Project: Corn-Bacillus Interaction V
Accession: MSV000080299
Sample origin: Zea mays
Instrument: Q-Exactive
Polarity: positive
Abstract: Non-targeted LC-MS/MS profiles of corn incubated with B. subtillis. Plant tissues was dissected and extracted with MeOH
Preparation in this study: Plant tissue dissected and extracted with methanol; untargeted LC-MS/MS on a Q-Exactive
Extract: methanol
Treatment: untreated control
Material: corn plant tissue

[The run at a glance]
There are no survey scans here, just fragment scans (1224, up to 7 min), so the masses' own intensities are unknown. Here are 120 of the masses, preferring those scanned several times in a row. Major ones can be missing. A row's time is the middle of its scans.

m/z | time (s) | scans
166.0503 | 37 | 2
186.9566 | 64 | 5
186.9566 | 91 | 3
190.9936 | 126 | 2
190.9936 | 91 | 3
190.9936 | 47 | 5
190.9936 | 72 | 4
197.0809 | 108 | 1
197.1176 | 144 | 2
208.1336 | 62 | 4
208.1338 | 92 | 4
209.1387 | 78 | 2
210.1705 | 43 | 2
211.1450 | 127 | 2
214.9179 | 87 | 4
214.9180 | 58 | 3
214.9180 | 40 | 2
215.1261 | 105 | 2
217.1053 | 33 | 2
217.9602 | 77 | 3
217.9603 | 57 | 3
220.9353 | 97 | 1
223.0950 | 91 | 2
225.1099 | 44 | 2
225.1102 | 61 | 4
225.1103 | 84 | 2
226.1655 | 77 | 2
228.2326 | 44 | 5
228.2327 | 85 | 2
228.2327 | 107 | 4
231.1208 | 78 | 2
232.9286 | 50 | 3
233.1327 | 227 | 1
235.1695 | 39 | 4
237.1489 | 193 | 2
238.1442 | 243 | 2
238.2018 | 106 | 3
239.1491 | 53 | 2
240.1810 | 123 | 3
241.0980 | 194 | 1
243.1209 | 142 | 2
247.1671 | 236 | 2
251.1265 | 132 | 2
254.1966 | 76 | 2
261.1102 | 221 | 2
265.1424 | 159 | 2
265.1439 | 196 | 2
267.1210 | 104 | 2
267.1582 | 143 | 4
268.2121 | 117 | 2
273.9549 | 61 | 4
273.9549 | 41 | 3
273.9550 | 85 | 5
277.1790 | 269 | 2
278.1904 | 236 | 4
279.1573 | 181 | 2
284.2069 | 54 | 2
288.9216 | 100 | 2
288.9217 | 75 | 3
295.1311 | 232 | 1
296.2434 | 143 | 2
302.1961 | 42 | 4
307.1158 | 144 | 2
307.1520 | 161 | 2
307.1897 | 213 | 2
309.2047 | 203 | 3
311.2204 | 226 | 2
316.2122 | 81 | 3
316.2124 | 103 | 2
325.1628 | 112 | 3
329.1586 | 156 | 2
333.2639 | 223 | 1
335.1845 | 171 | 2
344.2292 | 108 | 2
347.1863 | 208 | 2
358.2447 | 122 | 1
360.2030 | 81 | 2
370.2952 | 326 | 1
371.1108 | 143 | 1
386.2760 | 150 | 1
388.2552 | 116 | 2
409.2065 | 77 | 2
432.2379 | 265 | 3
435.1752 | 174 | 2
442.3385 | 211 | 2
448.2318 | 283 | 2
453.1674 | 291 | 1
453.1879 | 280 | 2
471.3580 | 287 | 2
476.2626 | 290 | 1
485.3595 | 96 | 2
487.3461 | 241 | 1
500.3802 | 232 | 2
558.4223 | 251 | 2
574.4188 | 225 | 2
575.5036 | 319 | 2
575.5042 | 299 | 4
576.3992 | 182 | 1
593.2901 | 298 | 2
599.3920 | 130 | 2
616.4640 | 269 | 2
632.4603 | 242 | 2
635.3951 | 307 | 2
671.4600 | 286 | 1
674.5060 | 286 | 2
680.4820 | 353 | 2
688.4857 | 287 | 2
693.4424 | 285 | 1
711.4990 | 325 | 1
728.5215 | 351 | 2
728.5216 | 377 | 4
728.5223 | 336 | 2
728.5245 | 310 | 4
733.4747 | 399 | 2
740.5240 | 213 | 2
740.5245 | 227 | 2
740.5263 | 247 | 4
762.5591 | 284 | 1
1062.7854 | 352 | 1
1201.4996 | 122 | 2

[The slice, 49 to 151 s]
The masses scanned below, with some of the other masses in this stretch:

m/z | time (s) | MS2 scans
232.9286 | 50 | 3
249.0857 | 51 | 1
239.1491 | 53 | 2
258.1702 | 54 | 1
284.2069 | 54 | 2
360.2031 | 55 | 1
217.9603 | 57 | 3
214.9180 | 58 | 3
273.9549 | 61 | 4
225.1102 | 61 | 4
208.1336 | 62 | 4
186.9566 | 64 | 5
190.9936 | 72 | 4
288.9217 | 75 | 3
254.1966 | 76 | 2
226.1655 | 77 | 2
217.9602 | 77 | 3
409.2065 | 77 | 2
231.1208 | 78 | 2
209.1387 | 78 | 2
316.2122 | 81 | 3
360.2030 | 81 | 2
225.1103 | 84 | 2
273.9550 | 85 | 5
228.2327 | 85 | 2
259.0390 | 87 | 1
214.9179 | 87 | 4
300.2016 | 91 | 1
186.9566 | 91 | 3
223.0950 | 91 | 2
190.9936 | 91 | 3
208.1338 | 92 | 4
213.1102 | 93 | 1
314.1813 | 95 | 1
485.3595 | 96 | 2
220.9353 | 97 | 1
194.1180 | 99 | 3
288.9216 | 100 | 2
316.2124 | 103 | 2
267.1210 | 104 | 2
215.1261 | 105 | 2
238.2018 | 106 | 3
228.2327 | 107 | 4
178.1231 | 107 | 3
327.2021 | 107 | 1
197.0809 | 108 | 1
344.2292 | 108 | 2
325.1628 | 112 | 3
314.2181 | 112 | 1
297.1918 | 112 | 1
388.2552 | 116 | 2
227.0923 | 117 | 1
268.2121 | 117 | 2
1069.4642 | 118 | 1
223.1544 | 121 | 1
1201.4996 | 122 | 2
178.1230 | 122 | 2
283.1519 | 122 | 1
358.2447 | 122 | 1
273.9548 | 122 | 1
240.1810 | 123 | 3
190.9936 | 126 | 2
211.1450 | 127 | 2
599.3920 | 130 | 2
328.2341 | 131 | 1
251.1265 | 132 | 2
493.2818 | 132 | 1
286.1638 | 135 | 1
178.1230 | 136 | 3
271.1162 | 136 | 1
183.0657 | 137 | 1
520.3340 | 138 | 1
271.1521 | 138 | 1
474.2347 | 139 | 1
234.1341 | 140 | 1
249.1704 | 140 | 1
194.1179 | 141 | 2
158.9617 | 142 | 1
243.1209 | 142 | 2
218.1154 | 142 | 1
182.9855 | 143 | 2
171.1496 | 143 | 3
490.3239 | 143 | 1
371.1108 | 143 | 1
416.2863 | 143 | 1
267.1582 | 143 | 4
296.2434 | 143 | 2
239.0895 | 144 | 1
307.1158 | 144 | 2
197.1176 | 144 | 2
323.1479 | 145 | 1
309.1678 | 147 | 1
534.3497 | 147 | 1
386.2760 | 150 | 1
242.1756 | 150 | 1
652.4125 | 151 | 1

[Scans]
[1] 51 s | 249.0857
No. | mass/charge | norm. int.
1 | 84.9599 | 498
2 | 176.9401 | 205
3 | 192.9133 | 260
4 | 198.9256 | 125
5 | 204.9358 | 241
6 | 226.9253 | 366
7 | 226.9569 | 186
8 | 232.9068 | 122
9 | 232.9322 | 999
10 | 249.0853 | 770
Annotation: Reads as inorganic or metal-containing ion. Estimated probability 0.80.

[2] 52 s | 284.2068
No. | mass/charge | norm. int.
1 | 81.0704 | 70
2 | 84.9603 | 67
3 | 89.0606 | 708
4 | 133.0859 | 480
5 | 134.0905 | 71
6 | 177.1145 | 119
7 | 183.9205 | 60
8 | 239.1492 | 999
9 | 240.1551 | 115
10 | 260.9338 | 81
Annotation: [M+NH4]+ of C12H26O6; best candidate, uncertain: 3,6,9,12,15-Pentaoxaheptadecan-1-ol, CCOCCOCCOCCOCCOCCO. Estimated probability 0.54. Likely class: Organooxygen compounds.
Assigned peaks: 81.0704 C6H9+ | 89.0606 C4H9O2+ | 133.0859 C6H13O3+ | 239.1492 C10H23O6+ (loss of C2H7N)
Possible structures for C12H26O6 [M+NH4]+ (probability): 3,6,9,12,15-Pentaoxaheptadecan-1-ol, CCOCCOCCOCCOCCOCCO: 0.54 | none of these: 0.46

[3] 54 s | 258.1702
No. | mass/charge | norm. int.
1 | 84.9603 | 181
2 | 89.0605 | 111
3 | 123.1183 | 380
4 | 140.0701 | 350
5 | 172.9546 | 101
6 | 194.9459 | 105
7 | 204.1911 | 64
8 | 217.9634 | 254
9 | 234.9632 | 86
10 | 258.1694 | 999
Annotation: Ion formula C13H24NO4+; adduct and structure open. A better scan would help confirm this.

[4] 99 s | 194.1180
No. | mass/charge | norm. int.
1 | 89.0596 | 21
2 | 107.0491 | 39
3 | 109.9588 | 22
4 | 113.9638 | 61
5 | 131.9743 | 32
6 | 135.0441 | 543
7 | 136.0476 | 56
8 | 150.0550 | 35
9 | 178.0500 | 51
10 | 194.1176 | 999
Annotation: Ion formula C11H16NO2+; adduct and structure open. Estimated probability 0.99.
Assigned peaks: 107.0491 C7H7O+ (loss of C4H9NO) | 135.0441 C8H7O2+ (loss of C3H9N) | 150.0550 C8H8NO2+ (loss of C3H8) | 194.1176 precursor

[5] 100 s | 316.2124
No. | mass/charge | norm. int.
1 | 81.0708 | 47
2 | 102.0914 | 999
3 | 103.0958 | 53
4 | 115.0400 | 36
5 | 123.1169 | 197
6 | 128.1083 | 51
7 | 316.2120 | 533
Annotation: Likely formula C16H29NO5 ([M+H]+, ion C16H30NO5+). Estimated probability 0.92. Likely class: Fatty Acyls.
Assigned peaks: 81.0708 C6H9+ | 102.0914 C5H12NO+ | 123.1169 C9H15+ | 316.2120 precursor
Possible structures for C16H29NO5 [M+H]+ (probability): COC(=O)CCC(=O)OCCN1C(C)(C)CC(O)CC1(C)C: 0.11 | CC1(C)CC(OC(=O)CCCC(=O)O)CC(C)(C)N1CCO (in silico): 0.03 | COC(=O)CCC(=O)OC1CC(C)(C)N(CCO)C(C)(C)C1 (in silico): 0.03 | none of these: 0.83

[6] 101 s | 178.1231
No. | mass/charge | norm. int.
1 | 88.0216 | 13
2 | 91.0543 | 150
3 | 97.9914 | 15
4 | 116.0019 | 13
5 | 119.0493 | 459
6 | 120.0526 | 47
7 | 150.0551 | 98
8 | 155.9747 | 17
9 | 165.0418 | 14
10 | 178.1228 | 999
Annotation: Ion formula C11H16NO+; adduct and structure open. Estimated probability 0.96.
Assigned peaks: 91.0543 C7H7+ (loss of C4H9NO) | 119.0493 C8H7O+ (loss of C3H9N) | 178.1228 precursor

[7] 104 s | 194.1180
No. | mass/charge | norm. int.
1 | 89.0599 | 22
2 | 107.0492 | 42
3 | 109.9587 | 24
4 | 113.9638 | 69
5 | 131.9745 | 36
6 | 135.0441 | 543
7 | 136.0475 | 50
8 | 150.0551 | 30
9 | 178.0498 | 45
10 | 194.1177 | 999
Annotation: Ion formula C11H16NO2+; adduct and structure open. Estimated probability 0.99.
Assigned peaks: 107.0492 C7H7O+ (loss of C4H9NO) | 135.0441 C8H7O2+ (loss of C3H9N) | 150.0551 C8H8NO2+ (loss of C3H8) | 194.1177 precursor

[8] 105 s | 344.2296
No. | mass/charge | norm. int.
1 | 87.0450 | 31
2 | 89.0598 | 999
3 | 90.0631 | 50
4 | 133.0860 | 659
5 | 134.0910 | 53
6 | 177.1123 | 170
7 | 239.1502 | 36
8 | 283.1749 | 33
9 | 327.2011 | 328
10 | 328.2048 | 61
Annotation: [M+NH4]+ of C14H30O8: heptaethylene glycol, OCCOCCOCCOCCOCCOCCOCCO. Estimated probability 0.96. Likely class: Organooxygen compounds.
Assigned peaks: 89.0598 C4H9O2+ | 133.0860 C6H13O3+ | 177.1123 C8H17O4+ | 327.2011 C14H31O8+ (loss of NH3)
Possible structures for C14H30O8 [M+NH4]+ (probability): heptaethylene glycol, OCCOCCOCCOCCOCCOCCOCCO: 0.96 | none of these: 0.04

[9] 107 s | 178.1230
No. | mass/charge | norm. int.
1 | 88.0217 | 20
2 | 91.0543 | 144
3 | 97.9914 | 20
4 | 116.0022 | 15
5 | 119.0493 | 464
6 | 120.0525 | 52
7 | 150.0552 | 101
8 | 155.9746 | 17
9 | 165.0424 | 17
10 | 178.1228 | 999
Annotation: Ion formula C11H16NO+; adduct and structure open. Estimated probability 0.96.
Assigned peaks: 91.0543 C7H7+ (loss of C4H9NO) | 119.0493 C8H7O+ (loss of C3H9N) | 178.1228 precursor

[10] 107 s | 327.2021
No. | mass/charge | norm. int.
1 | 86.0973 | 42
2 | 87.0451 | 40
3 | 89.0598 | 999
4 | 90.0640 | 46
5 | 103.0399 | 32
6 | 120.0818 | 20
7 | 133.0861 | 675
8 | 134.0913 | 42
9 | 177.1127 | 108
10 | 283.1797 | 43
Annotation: Appears at about the same time as scan 8, and the two masses fit one molecule, C14H30O8, as [M+NH4]+ there and [M+H]+ here. [M+H]+ of C14H30O8: heptaethylene glycol, OCCOCCOCCOCCOCCOCCOCCO. Estimated probability 0.95. Likely class: Organooxygen compounds.
Assigned peaks: 89.0598 C4H9O2+ | 133.0861 C6H13O3+ | 177.1127 C8H17O4+
Possible structures for C14H30O8 [M+H]+ (probability): heptaethylene glycol, OCCOCCOCCOCCOCCOCCOCCO: 0.95 | none of these: 0.05

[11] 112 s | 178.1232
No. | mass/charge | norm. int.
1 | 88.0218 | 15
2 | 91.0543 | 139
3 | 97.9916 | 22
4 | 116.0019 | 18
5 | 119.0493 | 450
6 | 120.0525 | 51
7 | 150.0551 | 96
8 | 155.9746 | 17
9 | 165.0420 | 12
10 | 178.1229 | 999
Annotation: Ion formula C11H16NO+; adduct and structure open. Estimated probability 0.96.
Assigned peaks: 91.0543 C7H7+ (loss of C4H9NO) | 119.0493 C8H7O+ (loss of C3H9N) | 178.1229 precursor

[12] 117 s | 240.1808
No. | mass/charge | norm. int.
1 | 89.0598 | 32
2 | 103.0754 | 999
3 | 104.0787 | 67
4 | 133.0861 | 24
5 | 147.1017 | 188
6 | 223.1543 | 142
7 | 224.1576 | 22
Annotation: [M+NH4]+ of C10H22O5: Tetraglyme, COCCOCCOCCOCCOC. Estimated probability 0.97. Likely class: Organooxygen compounds.
Assigned peaks: 103.0754 C5H11O2+ | 147.1017 C7H15O3+ | 223.1543 C10H23O5+ (loss of NH3)
Possible structures for C10H22O5 [M+NH4]+ (probability): Tetraglyme, COCCOCCOCCOCCOC: 0.97 | none of these: 0.03

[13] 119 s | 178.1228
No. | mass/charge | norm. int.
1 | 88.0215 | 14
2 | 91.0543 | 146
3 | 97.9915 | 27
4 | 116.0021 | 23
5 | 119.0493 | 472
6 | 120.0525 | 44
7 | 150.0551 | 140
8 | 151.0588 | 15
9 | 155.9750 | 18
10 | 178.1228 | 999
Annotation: Ion formula C11H16NO+; adduct and structure open. Estimated probability 0.96.
Assigned peaks: 91.0543 C7H7+ (loss of C4H9NO) | 119.0493 C8H7O+ (loss of C3H9N) | 178.1228 precursor

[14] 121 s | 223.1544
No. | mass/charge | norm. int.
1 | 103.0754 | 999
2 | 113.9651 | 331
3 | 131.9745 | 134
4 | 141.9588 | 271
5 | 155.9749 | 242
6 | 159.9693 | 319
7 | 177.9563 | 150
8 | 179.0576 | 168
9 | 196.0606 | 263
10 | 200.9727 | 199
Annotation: Appears at about the same time as scan 12, and together they fit one molecule, C10H22O5, as [M+NH4]+ there and [M+H]+ here. [M+H]+ of C10H22O5; probably Tetraglyme, COCCOCCOCCOCCOC or a near isomer. Much of the strong signal is not assigned to this ion.

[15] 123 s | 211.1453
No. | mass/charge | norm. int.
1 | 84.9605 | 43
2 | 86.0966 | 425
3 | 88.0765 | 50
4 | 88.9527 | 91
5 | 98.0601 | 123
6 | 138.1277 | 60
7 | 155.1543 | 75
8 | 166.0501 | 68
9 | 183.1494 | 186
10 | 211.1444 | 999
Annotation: Likely formula C11H18N2O2 ([M+H]+, ion C11H19N2O2+). Estimated probability 0.96.
Assigned peaks: 86.0966 C5H12N+ | 88.0765 C4H10NO+ | 98.0601 C5H8NO+ | 138.1277 C9H16N+ (loss of C2H3NO2) | 155.1543 C9H19N2+ (loss of C2O2) | 183.1494 C10H19N2O+ (loss of CO) | 211.1444 precursor
Possible structures for C11H18N2O2 [M+H]+ (probability): Cyclo(proline-leucine), CC(C)CC1NC(=O)C2CCCN2C1=O: 0.12 | none of these: 0.88

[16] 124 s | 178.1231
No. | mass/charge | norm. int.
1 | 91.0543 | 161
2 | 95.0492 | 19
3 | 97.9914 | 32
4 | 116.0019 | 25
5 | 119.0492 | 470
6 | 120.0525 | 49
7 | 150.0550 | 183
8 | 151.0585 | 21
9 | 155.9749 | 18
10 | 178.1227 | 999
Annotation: Ion formula C11H16NO+; adduct and structure open. Estimated probability 0.96.
Assigned peaks: 91.0543 C7H7+ (loss of C4H9NO) | 95.0492 C6H7O+ (loss of C5H9N) | 119.0492 C8H7O+ (loss of C3H9N) | 178.1227 precursor

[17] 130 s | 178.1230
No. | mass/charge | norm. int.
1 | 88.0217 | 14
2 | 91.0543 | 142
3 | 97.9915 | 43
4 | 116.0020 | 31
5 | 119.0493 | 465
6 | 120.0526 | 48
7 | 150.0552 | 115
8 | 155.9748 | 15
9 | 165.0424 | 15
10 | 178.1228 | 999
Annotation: Ion formula C11H16NO+; adduct and structure open. Estimated probability 0.96.
Assigned peaks: 91.0543 C7H7+ (loss of C4H9NO) | 119.0493 C8H7O+ (loss of C3H9N) | 178.1228 precursor

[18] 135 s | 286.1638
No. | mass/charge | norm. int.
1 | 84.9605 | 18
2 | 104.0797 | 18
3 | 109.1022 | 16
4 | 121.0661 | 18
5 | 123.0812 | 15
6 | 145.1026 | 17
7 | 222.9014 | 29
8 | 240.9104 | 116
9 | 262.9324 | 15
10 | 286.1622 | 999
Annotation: Small ions: 123.0812 C8H11O+, 109.1022 C8H13+.

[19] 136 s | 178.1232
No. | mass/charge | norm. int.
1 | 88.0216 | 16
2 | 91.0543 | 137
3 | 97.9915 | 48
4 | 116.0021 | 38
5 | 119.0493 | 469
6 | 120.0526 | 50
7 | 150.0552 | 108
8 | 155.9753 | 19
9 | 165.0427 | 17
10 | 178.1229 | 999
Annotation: Ion formula C11H16NO+; adduct and structure open. Estimated probability 0.96.
Assigned peaks: 91.0543 C7H7+ (loss of C4H9NO) | 119.0493 C8H7O+ (loss of C3H9N) | 178.1229 precursor

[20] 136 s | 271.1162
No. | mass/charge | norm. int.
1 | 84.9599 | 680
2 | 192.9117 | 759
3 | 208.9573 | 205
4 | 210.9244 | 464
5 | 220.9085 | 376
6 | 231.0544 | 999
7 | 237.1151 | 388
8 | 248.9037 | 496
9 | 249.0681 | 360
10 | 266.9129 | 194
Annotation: Reads as inorganic or metal-containing ion. A better scan would help confirm this. Estimated probability 0.78.

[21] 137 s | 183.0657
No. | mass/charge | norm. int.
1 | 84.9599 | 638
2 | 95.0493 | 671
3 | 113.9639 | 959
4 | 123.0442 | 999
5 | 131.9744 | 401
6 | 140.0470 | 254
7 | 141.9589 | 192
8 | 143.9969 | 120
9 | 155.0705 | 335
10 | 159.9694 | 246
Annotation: Ion formula C9H11O4+; adduct and structure open. A better scan would help confirm this. Much of the strong signal is not assigned to this ion.

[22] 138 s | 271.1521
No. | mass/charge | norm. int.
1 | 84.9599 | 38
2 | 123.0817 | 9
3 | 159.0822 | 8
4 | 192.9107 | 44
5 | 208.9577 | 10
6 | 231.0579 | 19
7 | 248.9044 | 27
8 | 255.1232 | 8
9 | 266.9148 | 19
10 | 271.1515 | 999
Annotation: Tentative composition C12H24NaO5+. This ion alone may not settle the call.

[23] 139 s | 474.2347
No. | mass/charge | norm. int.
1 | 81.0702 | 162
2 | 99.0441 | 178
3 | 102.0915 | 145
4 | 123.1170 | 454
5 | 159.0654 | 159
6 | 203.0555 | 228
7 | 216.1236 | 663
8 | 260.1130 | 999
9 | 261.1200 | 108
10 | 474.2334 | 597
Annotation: Tentative composition C22H36NO10+. Estimated probability 0.70.
Assigned peaks: 81.0702 C6H9+ | 99.0441 C5H7O2+ | 102.0915 C5H12NO+ | 123.1170 C9H15+ | 159.0654 C7H11O4+ | 203.0555 C8H11O6+ | 216.1236 C10H18NO4+ | 260.1130 C11H18NO6+ | 474.2334 precursor

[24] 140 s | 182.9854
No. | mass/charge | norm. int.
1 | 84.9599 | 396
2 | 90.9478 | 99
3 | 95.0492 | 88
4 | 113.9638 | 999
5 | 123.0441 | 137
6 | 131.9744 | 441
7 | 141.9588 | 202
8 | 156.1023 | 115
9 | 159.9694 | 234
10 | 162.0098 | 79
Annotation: Reads as inorganic or metal-containing ion. Estimated probability 0.80.

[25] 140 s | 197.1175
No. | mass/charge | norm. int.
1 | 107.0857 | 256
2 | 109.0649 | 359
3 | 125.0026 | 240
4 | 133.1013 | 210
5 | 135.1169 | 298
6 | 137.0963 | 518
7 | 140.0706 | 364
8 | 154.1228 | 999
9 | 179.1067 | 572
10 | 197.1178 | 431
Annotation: Likely formula C11H16O3 ([M+H]+, ion C11H17O3+). Estimated probability 0.83.
Assigned peaks: 107.0857 C8H11+ (loss of C3H6O3) | 109.0649 C7H9O+ (loss of C4H8O2) | 133.1013 C10H13+ (loss of CH2O2 + H2O) | 135.1169 C10H15+ (loss of CH2O3) | 137.0963 C9H13O+ (loss of C2H4O2) | 179.1067 C11H15O2+ (loss of H2O) | 197.1178 precursor
Possible structures for C11H16O3 [M+H]+ (probability): Loliolide, CC1(C)CC(O)CC2(C)OC(=O)C=C12: 0.36 | 3-Oxo-2(R)-(2Z)2-penten-1(R)-yl-cyclopentaneacetic acid, CC=CCC1CC(=O)CC1CC(=O)O: 0.03 | none of these: 0.61

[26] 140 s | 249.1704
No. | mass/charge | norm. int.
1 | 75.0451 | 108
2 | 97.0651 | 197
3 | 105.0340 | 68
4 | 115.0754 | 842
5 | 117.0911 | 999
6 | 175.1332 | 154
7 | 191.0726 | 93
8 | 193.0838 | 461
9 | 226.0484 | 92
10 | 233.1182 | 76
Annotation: Likely formula C12H24O5 ([M+H]+, ion C12H25O5+). Estimated probability 0.81.
Assigned peaks: 75.0451 C3H7O2+ | 97.0651 C6H9O+ | 105.0340 C7H5O+ | 115.0754 C6H11O2+ | 117.0911 C6H13O2+ | 175.1332 C9H19O3+ (loss of C3H6O2)

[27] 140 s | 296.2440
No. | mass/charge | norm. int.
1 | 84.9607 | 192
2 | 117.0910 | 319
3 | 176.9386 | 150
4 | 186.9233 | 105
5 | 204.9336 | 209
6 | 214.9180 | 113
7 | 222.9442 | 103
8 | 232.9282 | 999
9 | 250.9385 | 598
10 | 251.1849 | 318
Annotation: Reads as inorganic or metal-containing ion. A better scan would help confirm this. Estimated probability 0.71.

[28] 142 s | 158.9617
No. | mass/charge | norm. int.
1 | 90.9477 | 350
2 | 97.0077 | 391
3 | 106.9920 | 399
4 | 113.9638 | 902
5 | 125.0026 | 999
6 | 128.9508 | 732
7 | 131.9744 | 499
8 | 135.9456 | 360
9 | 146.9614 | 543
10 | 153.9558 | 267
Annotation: Reads as salt cluster ion. Estimated probability 0.80.

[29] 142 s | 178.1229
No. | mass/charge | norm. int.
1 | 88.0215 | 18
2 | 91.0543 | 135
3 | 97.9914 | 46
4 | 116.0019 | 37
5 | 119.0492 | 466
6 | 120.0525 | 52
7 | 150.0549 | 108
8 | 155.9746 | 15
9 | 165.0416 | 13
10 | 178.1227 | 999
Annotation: Ion formula C11H16NO+; adduct and structure open. Estimated probability 0.96.
Assigned peaks: 91.0543 C7H7+ (loss of C4H9NO) | 119.0492 C8H7O+ (loss of C3H9N) | 178.1227 precursor

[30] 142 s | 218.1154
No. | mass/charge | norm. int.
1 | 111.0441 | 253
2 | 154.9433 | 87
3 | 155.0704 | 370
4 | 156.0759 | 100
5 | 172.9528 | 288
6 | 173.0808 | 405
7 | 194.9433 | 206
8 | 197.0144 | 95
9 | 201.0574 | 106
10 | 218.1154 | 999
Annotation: Likely formula C11H17NO2 ([M+Na]+, ion C11H17NNaO2+). Estimated probability 0.77.
Assigned peaks: 111.0441 C6H7O2+ | 173.0808 C9H12NNaO+• | 218.1154 precursor

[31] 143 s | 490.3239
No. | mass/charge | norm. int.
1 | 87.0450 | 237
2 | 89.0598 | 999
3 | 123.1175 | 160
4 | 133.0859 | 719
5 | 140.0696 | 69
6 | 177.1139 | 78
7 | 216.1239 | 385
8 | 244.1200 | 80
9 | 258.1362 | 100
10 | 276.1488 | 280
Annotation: Ion formula C21H48NO11+; adduct and structure open. Estimated probability 0.91. Likely class: Organooxygen compounds. A better scan would help confirm this.
Assigned peaks: 87.0450 C4H7O2+ | 89.0598 C4H9O2+ | 123.1175 C9H15+ | 133.0859 C6H13O3+ | 216.1239 C10H18NO4+

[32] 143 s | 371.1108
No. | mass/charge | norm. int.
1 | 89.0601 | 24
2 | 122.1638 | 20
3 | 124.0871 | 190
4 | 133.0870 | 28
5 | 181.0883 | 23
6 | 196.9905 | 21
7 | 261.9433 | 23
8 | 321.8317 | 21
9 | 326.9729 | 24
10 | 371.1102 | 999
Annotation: Tentative composition C18H20NaO7+. A better scan would help confirm this.

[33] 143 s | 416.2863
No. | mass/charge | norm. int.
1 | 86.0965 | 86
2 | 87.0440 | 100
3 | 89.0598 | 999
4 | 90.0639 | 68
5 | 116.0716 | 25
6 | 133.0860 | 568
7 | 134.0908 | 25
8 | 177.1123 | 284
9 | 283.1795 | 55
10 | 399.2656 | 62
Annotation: Likely formula C18H38O9 ([M+NH4]+, ion C18H42NO9+). Estimated probability 0.81. Likely class: Organooxygen compounds.
Assigned peaks: 87.0440 C4H7O2+ | 89.0598 C4H9O2+ | 133.0860 C6H13O3+ | 177.1123 C8H17O4+
Possible structures for C18H38O9 [M+NH4]+ (probability): 3,6,9,12,15,18,21,24-octaoxahexacosan-1-ol, CCOCCOCCOCCOCCOCCOCCOCCOCCO: 0.41 | none of these: 0.59

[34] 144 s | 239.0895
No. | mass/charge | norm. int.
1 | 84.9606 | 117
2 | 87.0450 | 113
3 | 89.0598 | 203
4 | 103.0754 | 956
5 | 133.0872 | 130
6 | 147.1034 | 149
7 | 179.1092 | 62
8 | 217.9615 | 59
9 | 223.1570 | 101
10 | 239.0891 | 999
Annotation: [M+Na]+ of C10H16O5; best candidate, uncertain: Lactone G (AA-DEG), O=C1CCCCC(=O)OCCOCCO1. This ion alone may not settle the call. Estimated probability 0.57.
Assigned peaks: 87.0450 C4H7O2+ | 89.0598 C4H9O2+ | 103.0754 C5H11O2+ | 239.0891 precursor

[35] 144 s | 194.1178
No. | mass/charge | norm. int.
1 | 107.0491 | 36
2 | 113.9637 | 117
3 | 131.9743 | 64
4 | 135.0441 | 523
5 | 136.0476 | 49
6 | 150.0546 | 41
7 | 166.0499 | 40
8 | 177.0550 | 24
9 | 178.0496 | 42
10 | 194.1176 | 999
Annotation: Tentative composition C11H16NO2+. Estimated probability 0.79.
Assigned peaks: 107.0491 C7H7O+ (loss of C4H9NO) | 135.0441 C8H7O2+ (loss of C3H9N) | 150.0546 C8H8NO2+ (loss of C3H8) | 194.1176 precursor

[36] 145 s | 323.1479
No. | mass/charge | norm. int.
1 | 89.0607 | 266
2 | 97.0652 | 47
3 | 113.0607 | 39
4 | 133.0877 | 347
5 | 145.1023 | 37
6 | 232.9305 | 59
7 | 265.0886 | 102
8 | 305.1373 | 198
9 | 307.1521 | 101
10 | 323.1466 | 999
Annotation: Likely formula C15H24O6 ([M+Na]+, ion C15H24NaO6+).

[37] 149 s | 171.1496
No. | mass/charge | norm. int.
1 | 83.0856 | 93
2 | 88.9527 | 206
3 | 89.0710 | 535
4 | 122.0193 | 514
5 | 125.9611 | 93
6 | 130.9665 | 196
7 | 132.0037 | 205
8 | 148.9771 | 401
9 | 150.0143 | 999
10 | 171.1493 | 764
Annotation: Tentative composition C9H19N2O+. This ion alone may not settle the call. Much of the strong signal is not assigned to this ion.

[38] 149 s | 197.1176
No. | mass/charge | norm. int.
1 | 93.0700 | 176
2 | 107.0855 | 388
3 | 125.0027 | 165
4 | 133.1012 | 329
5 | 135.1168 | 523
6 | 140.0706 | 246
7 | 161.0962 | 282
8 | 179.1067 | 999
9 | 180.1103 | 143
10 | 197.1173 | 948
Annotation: [M+H]+ of C11H16O3. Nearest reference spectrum Loliolide, O=C1C=C2C(C)(C)CC(O)CC2(C)O1; the fit is partial, so an isomer is as likely. (Benzofurans).
Assigned peaks: 93.0700 C7H9+ | 107.0855 C8H11+ (loss of C3H6O3) | 133.1012 C10H13+ (loss of CH2O2 + H2O) | 135.1168 C10H15+ (loss of CH2O3) | 161.0962 C11H13O+ (loss of 2 H2O) | 179.1067 C11H15O2+ (loss of H2O) | 197.1173 precursor

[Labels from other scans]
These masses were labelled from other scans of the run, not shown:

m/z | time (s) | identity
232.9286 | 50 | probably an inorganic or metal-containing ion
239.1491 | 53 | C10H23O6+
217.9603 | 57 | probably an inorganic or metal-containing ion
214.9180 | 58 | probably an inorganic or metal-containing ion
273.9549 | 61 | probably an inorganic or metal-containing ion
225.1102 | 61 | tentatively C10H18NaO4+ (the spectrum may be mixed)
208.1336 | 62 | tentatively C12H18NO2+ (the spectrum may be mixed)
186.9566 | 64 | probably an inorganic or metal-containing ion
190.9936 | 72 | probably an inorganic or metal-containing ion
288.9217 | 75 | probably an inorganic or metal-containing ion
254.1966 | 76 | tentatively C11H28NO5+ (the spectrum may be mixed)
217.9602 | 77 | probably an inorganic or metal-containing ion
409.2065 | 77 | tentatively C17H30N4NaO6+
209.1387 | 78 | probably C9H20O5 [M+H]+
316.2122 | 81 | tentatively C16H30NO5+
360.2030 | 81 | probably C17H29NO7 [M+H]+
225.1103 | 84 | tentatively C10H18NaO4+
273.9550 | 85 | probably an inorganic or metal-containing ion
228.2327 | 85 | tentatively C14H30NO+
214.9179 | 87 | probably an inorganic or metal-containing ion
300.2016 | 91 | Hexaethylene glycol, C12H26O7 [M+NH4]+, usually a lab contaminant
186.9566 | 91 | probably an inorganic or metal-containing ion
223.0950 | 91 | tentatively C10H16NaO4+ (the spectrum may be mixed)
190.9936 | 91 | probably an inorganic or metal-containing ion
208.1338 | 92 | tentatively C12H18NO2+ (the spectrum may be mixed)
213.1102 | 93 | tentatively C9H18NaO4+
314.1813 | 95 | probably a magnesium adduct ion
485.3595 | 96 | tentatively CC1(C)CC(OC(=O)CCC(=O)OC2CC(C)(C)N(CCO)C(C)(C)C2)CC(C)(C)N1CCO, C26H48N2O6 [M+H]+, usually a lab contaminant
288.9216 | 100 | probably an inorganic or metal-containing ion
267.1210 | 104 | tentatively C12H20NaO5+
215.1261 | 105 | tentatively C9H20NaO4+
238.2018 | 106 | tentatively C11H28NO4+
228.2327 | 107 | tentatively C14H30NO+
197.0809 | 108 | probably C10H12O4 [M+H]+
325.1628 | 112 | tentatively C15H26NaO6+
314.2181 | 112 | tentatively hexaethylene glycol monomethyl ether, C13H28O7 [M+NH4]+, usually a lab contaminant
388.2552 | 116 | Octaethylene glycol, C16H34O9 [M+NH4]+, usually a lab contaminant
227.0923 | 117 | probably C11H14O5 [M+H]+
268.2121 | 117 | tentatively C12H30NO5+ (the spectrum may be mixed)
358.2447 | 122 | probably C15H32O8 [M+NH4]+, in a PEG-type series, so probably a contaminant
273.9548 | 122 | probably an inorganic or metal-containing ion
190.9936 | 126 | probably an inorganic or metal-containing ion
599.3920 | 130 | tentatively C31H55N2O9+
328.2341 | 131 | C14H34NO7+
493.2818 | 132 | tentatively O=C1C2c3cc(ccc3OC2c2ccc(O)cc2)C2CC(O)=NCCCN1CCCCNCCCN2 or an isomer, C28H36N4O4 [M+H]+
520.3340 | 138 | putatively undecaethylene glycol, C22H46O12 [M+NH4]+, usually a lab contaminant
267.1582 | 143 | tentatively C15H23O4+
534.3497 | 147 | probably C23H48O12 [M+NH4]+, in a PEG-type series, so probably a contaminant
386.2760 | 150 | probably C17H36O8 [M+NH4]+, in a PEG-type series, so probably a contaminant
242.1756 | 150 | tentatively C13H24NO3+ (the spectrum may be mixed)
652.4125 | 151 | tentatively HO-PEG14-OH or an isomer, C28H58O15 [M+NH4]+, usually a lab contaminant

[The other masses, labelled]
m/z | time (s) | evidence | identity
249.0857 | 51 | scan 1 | probably an inorganic or metal-containing ion
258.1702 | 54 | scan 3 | probably C13H24NO4+
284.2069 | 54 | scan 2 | tentatively 3,6,9,12,15-Pentaoxaheptadecan-1-ol, C12H26O6 [M+NH4]+, usually a lab contaminant
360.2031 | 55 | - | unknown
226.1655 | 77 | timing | probably [M+NH4]+ of the molecule that gives 209.1387 (C9H20O5)
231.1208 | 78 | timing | probably [M+Na]+ of the molecule that gives 209.1387 (C9H20O5)
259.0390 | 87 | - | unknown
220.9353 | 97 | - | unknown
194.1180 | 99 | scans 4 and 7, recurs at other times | C11H16NO2+ (perhaps background, or a peak's tail)
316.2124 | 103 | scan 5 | probably C16H29NO5 [M+H]+
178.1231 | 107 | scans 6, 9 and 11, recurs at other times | C11H16NO+ (perhaps background, or a peak's tail)
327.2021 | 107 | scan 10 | heptaethylene glycol, C14H30O8 [M+H]+, usually a lab contaminant
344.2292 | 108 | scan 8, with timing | probably [M+NH4]+ of the molecule that gives 327.2021 (heptaethylene glycol), usually a lab contaminant
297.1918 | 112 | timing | probably [M+H]+ of the molecule that gives 314.2181 (tentatively hexaethylene glycol monomethyl ether), usually a lab contaminant
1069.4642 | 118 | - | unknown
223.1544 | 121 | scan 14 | likely Tetraglyme or an isomer, C10H22O5 [M+H]+ (the spectrum may be mixed), usually a lab contaminant
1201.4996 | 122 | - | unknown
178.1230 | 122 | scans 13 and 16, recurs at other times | C11H16NO+ (perhaps background, or a peak's tail)
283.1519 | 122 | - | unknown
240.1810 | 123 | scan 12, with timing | probably [M+NH4]+ of the molecule that gives 223.1544 (likely Tetraglyme or an isomer), usually a lab contaminant
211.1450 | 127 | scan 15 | probably C11H18N2O2 [M+H]+
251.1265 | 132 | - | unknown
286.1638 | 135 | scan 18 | unknown
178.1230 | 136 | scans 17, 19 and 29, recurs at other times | C11H16NO+ (perhaps background, or a peak's tail)
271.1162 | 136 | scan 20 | probably an inorganic or metal-containing ion
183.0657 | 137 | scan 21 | probably C9H11O4+ (the spectrum may be mixed)
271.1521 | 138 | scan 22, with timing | probably [M+Na]+ of the molecule that gives 249.1704 (C12H24O5)
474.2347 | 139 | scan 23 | tentatively C22H36NO10+
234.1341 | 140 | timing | probably [M+NH4]+ of the molecule that gives 239.0895 (tentatively Lactone G (AA-DEG)), usually a lab contaminant
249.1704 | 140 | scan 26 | probably C12H24O5 [M+H]+
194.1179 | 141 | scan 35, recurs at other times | tentatively C11H16NO2+ (perhaps background, or a peak's tail)
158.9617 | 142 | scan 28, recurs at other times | probably a salt cluster ion (perhaps background, or a peak's tail)
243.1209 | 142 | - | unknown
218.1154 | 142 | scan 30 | probably C11H17NO2 [M+Na]+
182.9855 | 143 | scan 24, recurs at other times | probably an inorganic or metal-containing ion (perhaps background, or a peak's tail)
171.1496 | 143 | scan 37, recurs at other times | tentatively C9H19N2O+ (the spectrum may be mixed) (perhaps background, or a peak's tail)
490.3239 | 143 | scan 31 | probably C21H48NO11+, in a PEG-type series, so probably a contaminant
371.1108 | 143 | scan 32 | tentatively C18H20NaO7+
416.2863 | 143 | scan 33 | probably C18H38O9 [M+NH4]+
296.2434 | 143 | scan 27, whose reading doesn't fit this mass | unknown
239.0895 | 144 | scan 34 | tentatively Lactone G (AA-DEG), C10H16O5 [M+Na]+, usually a lab contaminant
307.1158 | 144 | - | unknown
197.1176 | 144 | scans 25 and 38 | tentatively Loliolide or an isomer, C11H16O3 [M+H]+
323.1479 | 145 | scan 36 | probably C15H24O6 [M+Na]+
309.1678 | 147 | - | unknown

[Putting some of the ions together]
- At 78 s, 3 masses probably come from one molecule, C9H20O5: 209.1387 [M+H]+, 231.1208 [M+Na]+ and 226.1655 [M+NH4]+.
- At 107 s, 2 masses probably come from one molecule, heptaethylene glycol (C14H30O8), usually a lab contaminant: 327.2021 [M+H]+ and 344.2292 [M+NH4]+.
- At 112 s, 2 masses probably come from one molecule, tentatively hexaethylene glycol monomethyl ether (C13H28O7), usually a lab contaminant: 314.2181 [M+NH4]+ and 297.1918 [M+H]+.
- At 121 s, 2 masses probably come from one molecule, likely Tetraglyme or an isomer (C10H22O5), usually a lab contaminant: 223.1544 [M+H]+ and 240.1810 [M+NH4]+.
- At 140 s, 2 masses probably come from one molecule, C12H24O5: 249.1704 [M+H]+ and 271.1521 [M+Na]+.
- At 144 s, 2 masses probably come from one molecule, tentatively Lactone G (AA-DEG) (C10H16O5), usually a lab contaminant: 239.0895 [M+Na]+ and 234.1341 [M+NH4]+.